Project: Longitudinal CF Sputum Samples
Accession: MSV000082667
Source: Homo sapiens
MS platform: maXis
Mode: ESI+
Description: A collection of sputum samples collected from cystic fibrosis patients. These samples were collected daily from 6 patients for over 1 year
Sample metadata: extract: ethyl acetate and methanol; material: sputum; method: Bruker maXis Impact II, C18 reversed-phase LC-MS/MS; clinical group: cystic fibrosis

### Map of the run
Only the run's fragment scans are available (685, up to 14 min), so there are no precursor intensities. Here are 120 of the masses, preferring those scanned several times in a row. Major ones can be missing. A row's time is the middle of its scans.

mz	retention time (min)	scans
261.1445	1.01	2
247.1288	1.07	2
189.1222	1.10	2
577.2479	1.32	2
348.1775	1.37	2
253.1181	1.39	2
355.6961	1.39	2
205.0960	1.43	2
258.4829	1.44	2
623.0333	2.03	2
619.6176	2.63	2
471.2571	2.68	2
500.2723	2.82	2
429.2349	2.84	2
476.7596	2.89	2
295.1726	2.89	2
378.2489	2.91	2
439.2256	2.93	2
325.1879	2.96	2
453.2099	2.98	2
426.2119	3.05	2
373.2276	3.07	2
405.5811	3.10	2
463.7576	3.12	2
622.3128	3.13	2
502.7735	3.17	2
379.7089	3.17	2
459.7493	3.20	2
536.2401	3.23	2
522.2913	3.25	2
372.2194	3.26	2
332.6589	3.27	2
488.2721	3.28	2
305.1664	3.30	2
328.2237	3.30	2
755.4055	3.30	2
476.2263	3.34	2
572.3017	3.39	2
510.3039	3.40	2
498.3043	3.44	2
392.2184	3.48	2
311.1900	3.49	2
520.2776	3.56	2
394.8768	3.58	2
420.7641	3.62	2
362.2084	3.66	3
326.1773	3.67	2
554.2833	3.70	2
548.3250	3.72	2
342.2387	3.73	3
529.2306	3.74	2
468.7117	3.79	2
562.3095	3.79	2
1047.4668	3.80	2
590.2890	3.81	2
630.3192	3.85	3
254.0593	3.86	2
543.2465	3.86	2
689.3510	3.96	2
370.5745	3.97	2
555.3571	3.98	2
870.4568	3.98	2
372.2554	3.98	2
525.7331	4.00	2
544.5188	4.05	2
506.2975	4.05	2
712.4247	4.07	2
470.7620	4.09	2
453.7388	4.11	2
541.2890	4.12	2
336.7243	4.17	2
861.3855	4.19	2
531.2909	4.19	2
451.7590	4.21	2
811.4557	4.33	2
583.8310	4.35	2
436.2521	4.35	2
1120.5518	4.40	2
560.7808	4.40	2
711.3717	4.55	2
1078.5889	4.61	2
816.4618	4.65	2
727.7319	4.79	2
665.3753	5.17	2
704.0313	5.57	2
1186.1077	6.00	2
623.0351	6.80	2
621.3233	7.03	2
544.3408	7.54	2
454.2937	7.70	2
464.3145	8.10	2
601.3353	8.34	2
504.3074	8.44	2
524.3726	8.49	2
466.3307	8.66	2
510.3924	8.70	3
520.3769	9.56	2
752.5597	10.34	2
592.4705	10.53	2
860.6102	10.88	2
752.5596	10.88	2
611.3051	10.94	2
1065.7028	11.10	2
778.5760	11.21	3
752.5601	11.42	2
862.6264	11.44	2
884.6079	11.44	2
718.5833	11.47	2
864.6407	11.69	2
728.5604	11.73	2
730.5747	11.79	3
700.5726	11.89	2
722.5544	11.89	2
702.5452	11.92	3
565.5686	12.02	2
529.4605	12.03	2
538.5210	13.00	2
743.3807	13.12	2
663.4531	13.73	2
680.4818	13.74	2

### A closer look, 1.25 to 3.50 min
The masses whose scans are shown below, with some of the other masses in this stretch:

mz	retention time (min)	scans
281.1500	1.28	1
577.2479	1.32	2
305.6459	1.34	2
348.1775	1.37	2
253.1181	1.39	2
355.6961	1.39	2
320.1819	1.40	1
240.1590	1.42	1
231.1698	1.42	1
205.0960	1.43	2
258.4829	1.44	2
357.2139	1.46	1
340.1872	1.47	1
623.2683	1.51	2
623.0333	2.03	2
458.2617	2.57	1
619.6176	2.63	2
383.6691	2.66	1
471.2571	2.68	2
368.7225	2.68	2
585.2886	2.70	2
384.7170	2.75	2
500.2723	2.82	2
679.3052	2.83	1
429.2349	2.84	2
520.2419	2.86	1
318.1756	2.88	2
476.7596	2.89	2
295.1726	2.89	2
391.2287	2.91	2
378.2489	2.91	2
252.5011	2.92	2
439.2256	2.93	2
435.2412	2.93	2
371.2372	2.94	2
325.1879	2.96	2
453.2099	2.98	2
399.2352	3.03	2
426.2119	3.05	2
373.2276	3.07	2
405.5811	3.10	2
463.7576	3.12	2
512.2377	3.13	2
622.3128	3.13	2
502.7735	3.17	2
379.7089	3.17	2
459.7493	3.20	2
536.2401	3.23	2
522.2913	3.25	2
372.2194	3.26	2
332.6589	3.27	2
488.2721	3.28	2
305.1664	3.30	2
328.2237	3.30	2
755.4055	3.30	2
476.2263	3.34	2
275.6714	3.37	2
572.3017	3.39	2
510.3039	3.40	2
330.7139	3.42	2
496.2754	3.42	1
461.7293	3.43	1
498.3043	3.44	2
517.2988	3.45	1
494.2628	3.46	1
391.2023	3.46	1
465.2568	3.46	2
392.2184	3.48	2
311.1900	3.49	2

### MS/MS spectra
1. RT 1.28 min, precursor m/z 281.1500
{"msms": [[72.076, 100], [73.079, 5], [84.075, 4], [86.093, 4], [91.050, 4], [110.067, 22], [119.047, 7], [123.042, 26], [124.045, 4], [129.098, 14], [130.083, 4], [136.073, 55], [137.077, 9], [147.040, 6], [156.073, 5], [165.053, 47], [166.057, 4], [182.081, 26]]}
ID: Composition C14H21N2O4+; not identified further. Some main peaks are unassigned, so the spectrum may be mixed.

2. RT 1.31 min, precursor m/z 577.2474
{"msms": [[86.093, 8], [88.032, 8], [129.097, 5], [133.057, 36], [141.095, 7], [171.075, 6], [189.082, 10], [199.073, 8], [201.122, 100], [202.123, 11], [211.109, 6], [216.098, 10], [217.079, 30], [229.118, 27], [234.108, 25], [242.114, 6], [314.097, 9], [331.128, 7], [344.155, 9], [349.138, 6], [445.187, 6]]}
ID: C22H37N6O12+; most likely C22H36N6O12 as [M+H]+. No structure assigned. Confidence 0.96.
Peak formulas, by exact mass:
  445.187 C13H29N6O11+ (loss of C9H8O)
  242.114 C10H16N3O4+
  234.108 C8H16N3O5+
  229.118 C10H17N2O4+
  217.079 C6H11N5O4+•
  216.098 C8H14N3O4+
  199.073 C9H7N6+

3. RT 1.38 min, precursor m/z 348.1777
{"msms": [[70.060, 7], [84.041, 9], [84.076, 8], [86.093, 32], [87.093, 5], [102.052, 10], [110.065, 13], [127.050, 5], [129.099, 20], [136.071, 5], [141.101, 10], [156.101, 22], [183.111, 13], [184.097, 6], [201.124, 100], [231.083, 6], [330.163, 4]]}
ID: C14H26N3O7+; most likely C14H25N3O7 as [M+H]+. No structure assigned. Confidence 0.94.
Possible structures for C14H25N3O7 [M+H]+ (probability):
  Asp-Leu-Thr, CC(C)CC(NC(=O)C(N)CC(=O)O)C(=O)NC(C(=O)O)C(C)O: 6%
  Asp-Ile-Thr, CCC(C)C(NC(=O)C(N)CC(=O)O)C(=O)NC(C(=O)O)C(C)O: 6%
  not listed: 88%
Peak formulas, by exact mass:
  201.124 C9H17N2O3+ (loss of C5H9NO4)
  184.097 C9H14NO3+ (loss of C5H12N2O4)
  136.071 C3H10N3O3+
  127.050 C5H7N2O2+
  87.093 C4H11N2+

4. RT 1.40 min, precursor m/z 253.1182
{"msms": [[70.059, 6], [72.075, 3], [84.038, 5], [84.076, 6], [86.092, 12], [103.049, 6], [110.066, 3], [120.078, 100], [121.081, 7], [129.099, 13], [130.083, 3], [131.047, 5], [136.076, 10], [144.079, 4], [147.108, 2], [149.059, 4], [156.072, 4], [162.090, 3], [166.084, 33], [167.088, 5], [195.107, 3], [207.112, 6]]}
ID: Tentatively Ser-phe, NC(CO)C(=O)NC(Cc1ccccc1)C(=O)O or a related isomer (C12H16N2O4, [M+H]+). Confidence 0.66.
Peak formulas, by exact mass:
  207.112 C11H15N2O2+ (loss of CH2O2)
  149.059 C9H9O2+ (loss of C3H8N2O2)
  136.076 C8H10NO+ (loss of C4H7NO3)
  103.049 C3H7N2O2+ (loss of C9H10O2)

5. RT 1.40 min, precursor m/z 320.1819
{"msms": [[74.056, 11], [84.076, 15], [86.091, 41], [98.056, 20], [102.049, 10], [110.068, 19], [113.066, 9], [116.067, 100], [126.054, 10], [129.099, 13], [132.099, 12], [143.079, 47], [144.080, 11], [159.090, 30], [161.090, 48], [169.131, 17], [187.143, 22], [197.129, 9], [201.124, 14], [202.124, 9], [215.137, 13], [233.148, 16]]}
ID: Best ion formula, uncertain: C13H26N3O6+. A better scan would help confirm this.

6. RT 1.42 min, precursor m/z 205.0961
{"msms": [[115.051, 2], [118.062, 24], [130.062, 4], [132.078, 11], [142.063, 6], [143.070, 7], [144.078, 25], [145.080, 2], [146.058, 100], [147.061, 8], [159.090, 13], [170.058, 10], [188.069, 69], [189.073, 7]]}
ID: Neutral losses: NH3 to 188.069, H2O + NH3 to 170.058, CH2O2 to 159.090. No confident formula. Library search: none.

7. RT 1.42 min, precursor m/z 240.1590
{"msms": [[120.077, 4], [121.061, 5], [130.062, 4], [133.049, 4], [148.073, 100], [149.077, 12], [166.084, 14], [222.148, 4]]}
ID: Best ion formula, uncertain: C13H22NO3+. This ion alone may not settle the call. Some main peaks are unassigned, so the spectrum may be mixed.

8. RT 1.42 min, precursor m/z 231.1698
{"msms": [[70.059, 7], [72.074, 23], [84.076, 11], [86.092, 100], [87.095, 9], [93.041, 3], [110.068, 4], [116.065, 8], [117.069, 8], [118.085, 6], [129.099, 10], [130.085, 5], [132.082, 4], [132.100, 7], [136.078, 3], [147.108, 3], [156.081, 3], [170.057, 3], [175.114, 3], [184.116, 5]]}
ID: C11H23N2O3+; most likely C11H22N2O3 as [M+H]+. No structure assigned. Some main peaks are unassigned, so the spectrum may be mixed.

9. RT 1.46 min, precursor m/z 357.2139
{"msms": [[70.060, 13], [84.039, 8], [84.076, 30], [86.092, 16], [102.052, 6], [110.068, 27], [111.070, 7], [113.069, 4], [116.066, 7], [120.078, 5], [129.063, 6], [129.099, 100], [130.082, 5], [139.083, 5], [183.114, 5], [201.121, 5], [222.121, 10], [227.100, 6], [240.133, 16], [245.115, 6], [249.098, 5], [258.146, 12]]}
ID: Best ion formula, uncertain: C16H29N4O5+. This spectrum alone may not be enough to confirm it.

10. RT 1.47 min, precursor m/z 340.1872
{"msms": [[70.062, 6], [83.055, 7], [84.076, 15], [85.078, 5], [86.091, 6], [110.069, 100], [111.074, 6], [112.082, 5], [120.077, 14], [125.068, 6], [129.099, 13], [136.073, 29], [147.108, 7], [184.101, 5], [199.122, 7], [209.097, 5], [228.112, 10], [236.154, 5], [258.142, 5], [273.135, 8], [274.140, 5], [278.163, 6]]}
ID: Best ion formula, uncertain: C16H26N3O5+. This spectrum alone may not be enough to confirm it.

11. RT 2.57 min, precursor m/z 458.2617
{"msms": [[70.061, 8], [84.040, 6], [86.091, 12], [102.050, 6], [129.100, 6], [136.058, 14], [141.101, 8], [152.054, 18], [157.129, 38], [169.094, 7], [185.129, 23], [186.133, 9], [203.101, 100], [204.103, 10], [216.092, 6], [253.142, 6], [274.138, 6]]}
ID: C20H36N5O7+; most likely C20H35N5O7 as [M+H]+. No structure assigned. Confidence 0.88. Class: Polypeptides.
Possible structures for C20H35N5O7 [M+H]+ (probability):
  CC(C)CC(NC(=O)C(C)N)C(=O)NC(C)C(=O)N1CCCC1C(=O)NC(CO)C(=O)O (in silico): 11%
  CCC(C)C(NC(=O)C(C)N)C(=O)NC(C)C(=O)N1CCCC1C(=O)NC(CO)C(=O)O (in silico): 4%
  not listed: 85%
Peak formulas, by exact mass:
  274.138 C11H20N3O5+ (loss of C9H16N2O2)
  185.129 C9H17N2O2+
  141.101 C7H13N2O+

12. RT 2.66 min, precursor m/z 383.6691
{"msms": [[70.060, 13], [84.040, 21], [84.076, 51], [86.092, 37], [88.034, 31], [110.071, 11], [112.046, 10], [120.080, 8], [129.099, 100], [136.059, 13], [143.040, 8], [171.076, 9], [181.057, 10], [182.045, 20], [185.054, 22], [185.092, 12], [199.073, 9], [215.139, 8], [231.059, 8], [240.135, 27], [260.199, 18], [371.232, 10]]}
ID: Low-mass fragments fit 171.076 C7H11N2O3+, 110.071 C5H8N3+. No confident formula. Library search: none.

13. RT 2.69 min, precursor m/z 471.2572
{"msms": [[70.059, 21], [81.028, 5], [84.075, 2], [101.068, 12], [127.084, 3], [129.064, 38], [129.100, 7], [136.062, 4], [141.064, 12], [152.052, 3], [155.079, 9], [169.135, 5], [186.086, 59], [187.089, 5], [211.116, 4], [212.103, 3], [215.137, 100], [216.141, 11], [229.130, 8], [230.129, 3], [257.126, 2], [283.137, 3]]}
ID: Best ion formula, uncertain: C20H35N6O7+. Confidence 0.78.
Peak formulas, by exact mass:
  229.130 C9H17N4O3+
  136.062 C5H6N5+

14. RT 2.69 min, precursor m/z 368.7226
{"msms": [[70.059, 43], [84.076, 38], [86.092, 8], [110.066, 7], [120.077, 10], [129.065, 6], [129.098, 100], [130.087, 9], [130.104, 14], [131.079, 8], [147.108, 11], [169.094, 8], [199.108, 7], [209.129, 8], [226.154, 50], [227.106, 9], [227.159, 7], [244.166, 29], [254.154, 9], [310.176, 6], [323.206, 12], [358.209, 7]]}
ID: Low-mass fragments fit 130.087 C6H12NO2+. No confident formula. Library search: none.

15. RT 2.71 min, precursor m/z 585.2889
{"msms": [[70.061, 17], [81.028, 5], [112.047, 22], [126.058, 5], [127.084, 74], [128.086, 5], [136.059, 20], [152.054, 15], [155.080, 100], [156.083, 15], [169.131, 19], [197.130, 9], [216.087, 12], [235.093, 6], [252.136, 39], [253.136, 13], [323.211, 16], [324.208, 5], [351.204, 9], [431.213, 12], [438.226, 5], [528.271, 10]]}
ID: C25H41N6O10+; most likely C25H40N6O10 as [M+H]+. No structure assigned. Confidence 0.73.
Possible structures for C25H40N6O10 [M+H]+ (probability):
  CC(C)C(NC(=O)C1CCCN1C(=O)C1CCCN1C(=O)CN)C(=O)NC(CO)C(=O)NC(CCC(=O)O)C(=O)O (in silico): 18%
  not listed: 82%
Peak formulas, by exact mass:
  431.213 C18H31N4O8+ (loss of C7H10N2O2)
  324.208 C20H26N3O+
  323.211 C21H27N2O+
  216.087 C9H14NO5+
  155.080 C5H9N5O+•

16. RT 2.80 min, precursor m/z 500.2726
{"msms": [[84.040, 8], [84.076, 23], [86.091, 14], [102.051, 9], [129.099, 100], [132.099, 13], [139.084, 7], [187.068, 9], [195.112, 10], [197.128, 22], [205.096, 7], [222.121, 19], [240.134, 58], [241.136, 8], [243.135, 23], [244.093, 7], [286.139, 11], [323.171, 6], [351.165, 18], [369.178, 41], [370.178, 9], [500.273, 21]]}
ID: Composition C22H38N5O8+; not identified further. A better scan would help confirm this. Confidence 0.96.
Peak formulas, by exact mass:
  500.273 C22H38N5O8+ precursor
  351.165 C16H23N4O5+ (loss of C6H15NO3)
  286.139 C12H20N3O5+
  244.093 C9H14N3O5+
  243.135 C11H19N2O4+
  240.134 C11H18N3O3+
  197.128 C10H17N2O2+
  195.112 C10H15N2O2+

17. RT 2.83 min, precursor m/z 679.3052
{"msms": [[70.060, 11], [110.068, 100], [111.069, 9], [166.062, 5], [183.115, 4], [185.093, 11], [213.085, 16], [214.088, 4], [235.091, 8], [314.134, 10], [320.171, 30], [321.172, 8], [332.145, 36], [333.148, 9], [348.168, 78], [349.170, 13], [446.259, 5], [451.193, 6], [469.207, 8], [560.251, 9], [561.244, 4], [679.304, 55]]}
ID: Best ion formula, uncertain: C29H43N8O11+. Confidence 0.65.
Possible structures for C29H42N8O11 [M+H]+ (probability):
  CC(C)C(NC(=O)C1CCC(=O)N1)C(=O)NC(Cc1cnc[nH]1)C(=O)N1CCCC1C(=O)NC(CC(=O)O)C(=O)NC(C(=O)O)C(C)O (in silico): 11%
  not listed: 89%
Peak formulas, by exact mass:
  679.304 C29H43N8O11+ precursor
  314.134 C13H20N3O6+
  185.093 C8H13N2O3+

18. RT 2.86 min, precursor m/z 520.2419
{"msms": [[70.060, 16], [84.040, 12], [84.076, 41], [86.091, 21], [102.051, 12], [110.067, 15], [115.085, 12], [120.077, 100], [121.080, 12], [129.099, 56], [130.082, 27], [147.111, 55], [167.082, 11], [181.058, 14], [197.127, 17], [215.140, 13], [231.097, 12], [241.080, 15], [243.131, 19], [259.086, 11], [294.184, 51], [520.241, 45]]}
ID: Low-mass fragments fit 167.082 C8H11N2O2+. No confident formula. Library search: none.

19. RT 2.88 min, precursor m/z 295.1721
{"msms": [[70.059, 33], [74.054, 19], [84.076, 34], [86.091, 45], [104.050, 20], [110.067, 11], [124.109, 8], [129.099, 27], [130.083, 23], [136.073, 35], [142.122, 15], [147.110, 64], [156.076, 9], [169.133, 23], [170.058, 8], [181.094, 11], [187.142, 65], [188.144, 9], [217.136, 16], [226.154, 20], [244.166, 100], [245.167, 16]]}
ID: Low-mass fragments fit 156.076 C6H10N3O2+. No confident formula. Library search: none.

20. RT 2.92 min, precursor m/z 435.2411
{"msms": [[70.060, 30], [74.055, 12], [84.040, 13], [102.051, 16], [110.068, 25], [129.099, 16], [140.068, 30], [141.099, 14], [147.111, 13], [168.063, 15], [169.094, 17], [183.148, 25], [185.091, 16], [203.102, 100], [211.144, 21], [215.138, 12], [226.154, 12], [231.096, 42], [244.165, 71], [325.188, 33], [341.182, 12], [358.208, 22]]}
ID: Probably not a sample metabolite as such: magnesium adduct ion, MgC15H38N3O8Na+. Confidence 0.59.

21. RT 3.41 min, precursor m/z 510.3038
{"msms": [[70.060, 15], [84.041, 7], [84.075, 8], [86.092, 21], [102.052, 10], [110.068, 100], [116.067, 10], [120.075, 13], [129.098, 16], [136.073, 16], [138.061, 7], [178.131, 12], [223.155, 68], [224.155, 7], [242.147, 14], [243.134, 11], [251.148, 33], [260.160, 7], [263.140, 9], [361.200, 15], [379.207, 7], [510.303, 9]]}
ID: C23H40N7O6+; most likely C23H39N7O6 as [M+H]+. No structure assigned. A better scan would help confirm this. Confidence 0.70.
Peak formulas, by exact mass:
  510.303 C23H40N7O6+ precursor
  379.207 C17H27N6O4+ (loss of C6H13NO2)
  263.140 C14H19N2O3+
  260.160 C11H22N3O4+
  251.148 C11H23O6+
  223.155 C11H19N4O+
  178.131 C5H16N5O2+

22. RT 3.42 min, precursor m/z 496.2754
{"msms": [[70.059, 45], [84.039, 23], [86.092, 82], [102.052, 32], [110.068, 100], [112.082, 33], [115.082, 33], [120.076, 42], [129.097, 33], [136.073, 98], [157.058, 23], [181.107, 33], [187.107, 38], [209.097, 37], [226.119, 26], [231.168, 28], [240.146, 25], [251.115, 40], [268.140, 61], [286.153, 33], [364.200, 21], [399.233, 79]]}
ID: No confident formula. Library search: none.

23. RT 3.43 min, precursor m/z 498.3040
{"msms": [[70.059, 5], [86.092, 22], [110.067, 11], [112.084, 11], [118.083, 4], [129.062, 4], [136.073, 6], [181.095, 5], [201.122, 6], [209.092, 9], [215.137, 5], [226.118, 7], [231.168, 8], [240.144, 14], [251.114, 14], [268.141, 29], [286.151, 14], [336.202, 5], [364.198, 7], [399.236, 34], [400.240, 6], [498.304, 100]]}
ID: C22H40N7O6+; most likely C22H39N7O6 as [M+H]+. No structure assigned. Confidence 0.96.
Possible structures for C22H39N7O6 [M+H]+ (probability):
  CC(C)CC(NC(=O)C(CCCNC(=N)N)NC(=O)C1CCC(=O)N1)C(=O)NC(C(=O)O)C(C)C (in silico): 12%
  CCC(C)C(NC(=O)C(CCCNC(=N)N)NC(=O)C1CCC(=O)N1)C(=O)NC(C(=O)O)C(C)C (in silico): 5%
  not listed: 83%
Peak formulas, by exact mass:
  498.304 C22H40N7O6+ precursor
  399.236 C17H31N6O5+ (loss of C5H9NO)
  364.198 C17H26N5O4+ (loss of C5H14N2O2)
  336.202 C16H26N5O3+ (loss of C6H14N2O3)
  286.151 C11H20N5O4+
  268.141 C11H18N5O3+
  251.114 C11H15N4O3+
  240.144 C9H22NO6+
  226.118 C10H16N3O3+
  209.092 C10H13N2O3+
  201.122 C9H17N2O3+

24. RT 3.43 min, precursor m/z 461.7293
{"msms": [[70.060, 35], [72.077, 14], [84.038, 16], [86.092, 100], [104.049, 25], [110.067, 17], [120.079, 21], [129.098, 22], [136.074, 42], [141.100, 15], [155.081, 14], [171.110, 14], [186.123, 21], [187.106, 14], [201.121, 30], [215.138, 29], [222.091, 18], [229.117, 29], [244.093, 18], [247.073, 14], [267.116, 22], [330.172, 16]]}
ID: Low-mass fragments fit 155.081 C7H11N2O2+. No confident formula. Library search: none.

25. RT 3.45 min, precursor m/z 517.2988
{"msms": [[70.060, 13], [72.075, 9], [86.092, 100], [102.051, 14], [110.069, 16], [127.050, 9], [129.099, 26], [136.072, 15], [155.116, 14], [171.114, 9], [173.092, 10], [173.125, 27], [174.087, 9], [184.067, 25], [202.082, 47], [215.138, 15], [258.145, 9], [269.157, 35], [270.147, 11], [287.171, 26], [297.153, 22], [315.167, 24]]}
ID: C22H41N6O8+; most likely C22H40N6O8 as [M+H]+. No structure assigned. A better scan would help confirm this. Confidence 0.70.
Peak formulas, by exact mass:
  315.167 C13H23N4O5+
  287.171 C12H23N4O4+
  269.157 C7H21N6O5+
  258.145 C11H20N3O4+
  202.082 C7H12N3O4+
  174.087 C6H12N3O3+
  173.092 C7H13N2O3+
  136.072 C3H10N3O3+
  127.050 C5H7N2O2+

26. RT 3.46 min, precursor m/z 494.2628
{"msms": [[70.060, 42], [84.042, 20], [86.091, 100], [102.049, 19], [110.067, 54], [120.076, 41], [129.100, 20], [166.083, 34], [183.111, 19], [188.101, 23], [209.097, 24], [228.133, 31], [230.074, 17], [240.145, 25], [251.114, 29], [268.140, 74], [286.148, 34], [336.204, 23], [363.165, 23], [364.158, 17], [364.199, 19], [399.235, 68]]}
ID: No confident formula. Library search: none.

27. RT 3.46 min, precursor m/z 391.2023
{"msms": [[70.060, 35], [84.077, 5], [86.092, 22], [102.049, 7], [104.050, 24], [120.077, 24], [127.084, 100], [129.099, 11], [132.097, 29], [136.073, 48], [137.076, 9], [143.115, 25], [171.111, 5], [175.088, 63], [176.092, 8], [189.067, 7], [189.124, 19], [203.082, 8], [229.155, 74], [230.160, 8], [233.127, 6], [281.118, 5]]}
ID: Best ion formula, uncertain: C16H31N4O5S+. A better scan would help confirm this.

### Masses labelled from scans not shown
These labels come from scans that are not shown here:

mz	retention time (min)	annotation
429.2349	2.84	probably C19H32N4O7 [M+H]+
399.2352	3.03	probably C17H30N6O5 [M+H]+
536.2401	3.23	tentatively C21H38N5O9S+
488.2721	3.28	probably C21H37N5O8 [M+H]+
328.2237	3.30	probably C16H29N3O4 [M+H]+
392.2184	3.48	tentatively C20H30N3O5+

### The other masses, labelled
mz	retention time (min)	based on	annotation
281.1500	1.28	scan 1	probably C14H21N2O4+ (the spectrum may be mixed)
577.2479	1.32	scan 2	probably C22H36N6O12 [M+H]+
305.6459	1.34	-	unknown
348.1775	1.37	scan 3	probably C14H25N3O7 [M+H]+
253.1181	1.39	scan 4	tentatively Ser-phe or an isomer, C12H16N2O4 [M+H]+
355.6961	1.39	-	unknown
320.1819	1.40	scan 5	tentatively C13H26N3O6+
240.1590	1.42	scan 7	tentatively C13H22NO3+ (the spectrum may be mixed)
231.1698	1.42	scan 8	probably C11H22N2O3 [M+H]+ (the spectrum may be mixed)
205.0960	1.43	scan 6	unknown
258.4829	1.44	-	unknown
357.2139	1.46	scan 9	tentatively C16H29N4O5+
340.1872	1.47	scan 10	tentatively C16H26N3O5+
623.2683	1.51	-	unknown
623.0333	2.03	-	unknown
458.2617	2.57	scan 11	probably C20H35N5O7 [M+H]+
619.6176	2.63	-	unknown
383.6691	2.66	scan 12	unknown
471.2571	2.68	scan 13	tentatively C20H35N6O7+
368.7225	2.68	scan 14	unknown
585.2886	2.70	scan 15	probably C25H40N6O10 [M+H]+
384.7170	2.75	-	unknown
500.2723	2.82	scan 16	probably C22H38N5O8+
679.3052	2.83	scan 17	tentatively C29H43N8O11+
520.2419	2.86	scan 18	unknown
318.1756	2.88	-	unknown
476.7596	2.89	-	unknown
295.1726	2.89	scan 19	unknown
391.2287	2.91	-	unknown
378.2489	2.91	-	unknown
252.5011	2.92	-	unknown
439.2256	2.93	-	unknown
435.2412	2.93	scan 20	probably a magnesium adduct ion
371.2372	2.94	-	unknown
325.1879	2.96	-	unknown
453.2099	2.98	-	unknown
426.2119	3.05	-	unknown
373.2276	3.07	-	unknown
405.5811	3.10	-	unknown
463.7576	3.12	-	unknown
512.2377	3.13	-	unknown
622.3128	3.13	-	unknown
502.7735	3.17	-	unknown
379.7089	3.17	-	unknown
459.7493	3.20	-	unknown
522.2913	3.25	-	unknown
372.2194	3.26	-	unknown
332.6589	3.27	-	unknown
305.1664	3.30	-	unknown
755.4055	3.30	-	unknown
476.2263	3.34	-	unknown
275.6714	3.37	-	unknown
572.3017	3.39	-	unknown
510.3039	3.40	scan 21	probably C23H39N7O6 [M+H]+
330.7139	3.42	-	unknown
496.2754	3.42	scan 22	unknown
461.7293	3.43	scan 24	unknown
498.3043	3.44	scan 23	probably C22H39N7O6 [M+H]+
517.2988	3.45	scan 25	probably C22H40N6O8 [M+H]+
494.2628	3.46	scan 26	unknown
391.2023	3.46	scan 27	tentatively C16H31N4O5S+
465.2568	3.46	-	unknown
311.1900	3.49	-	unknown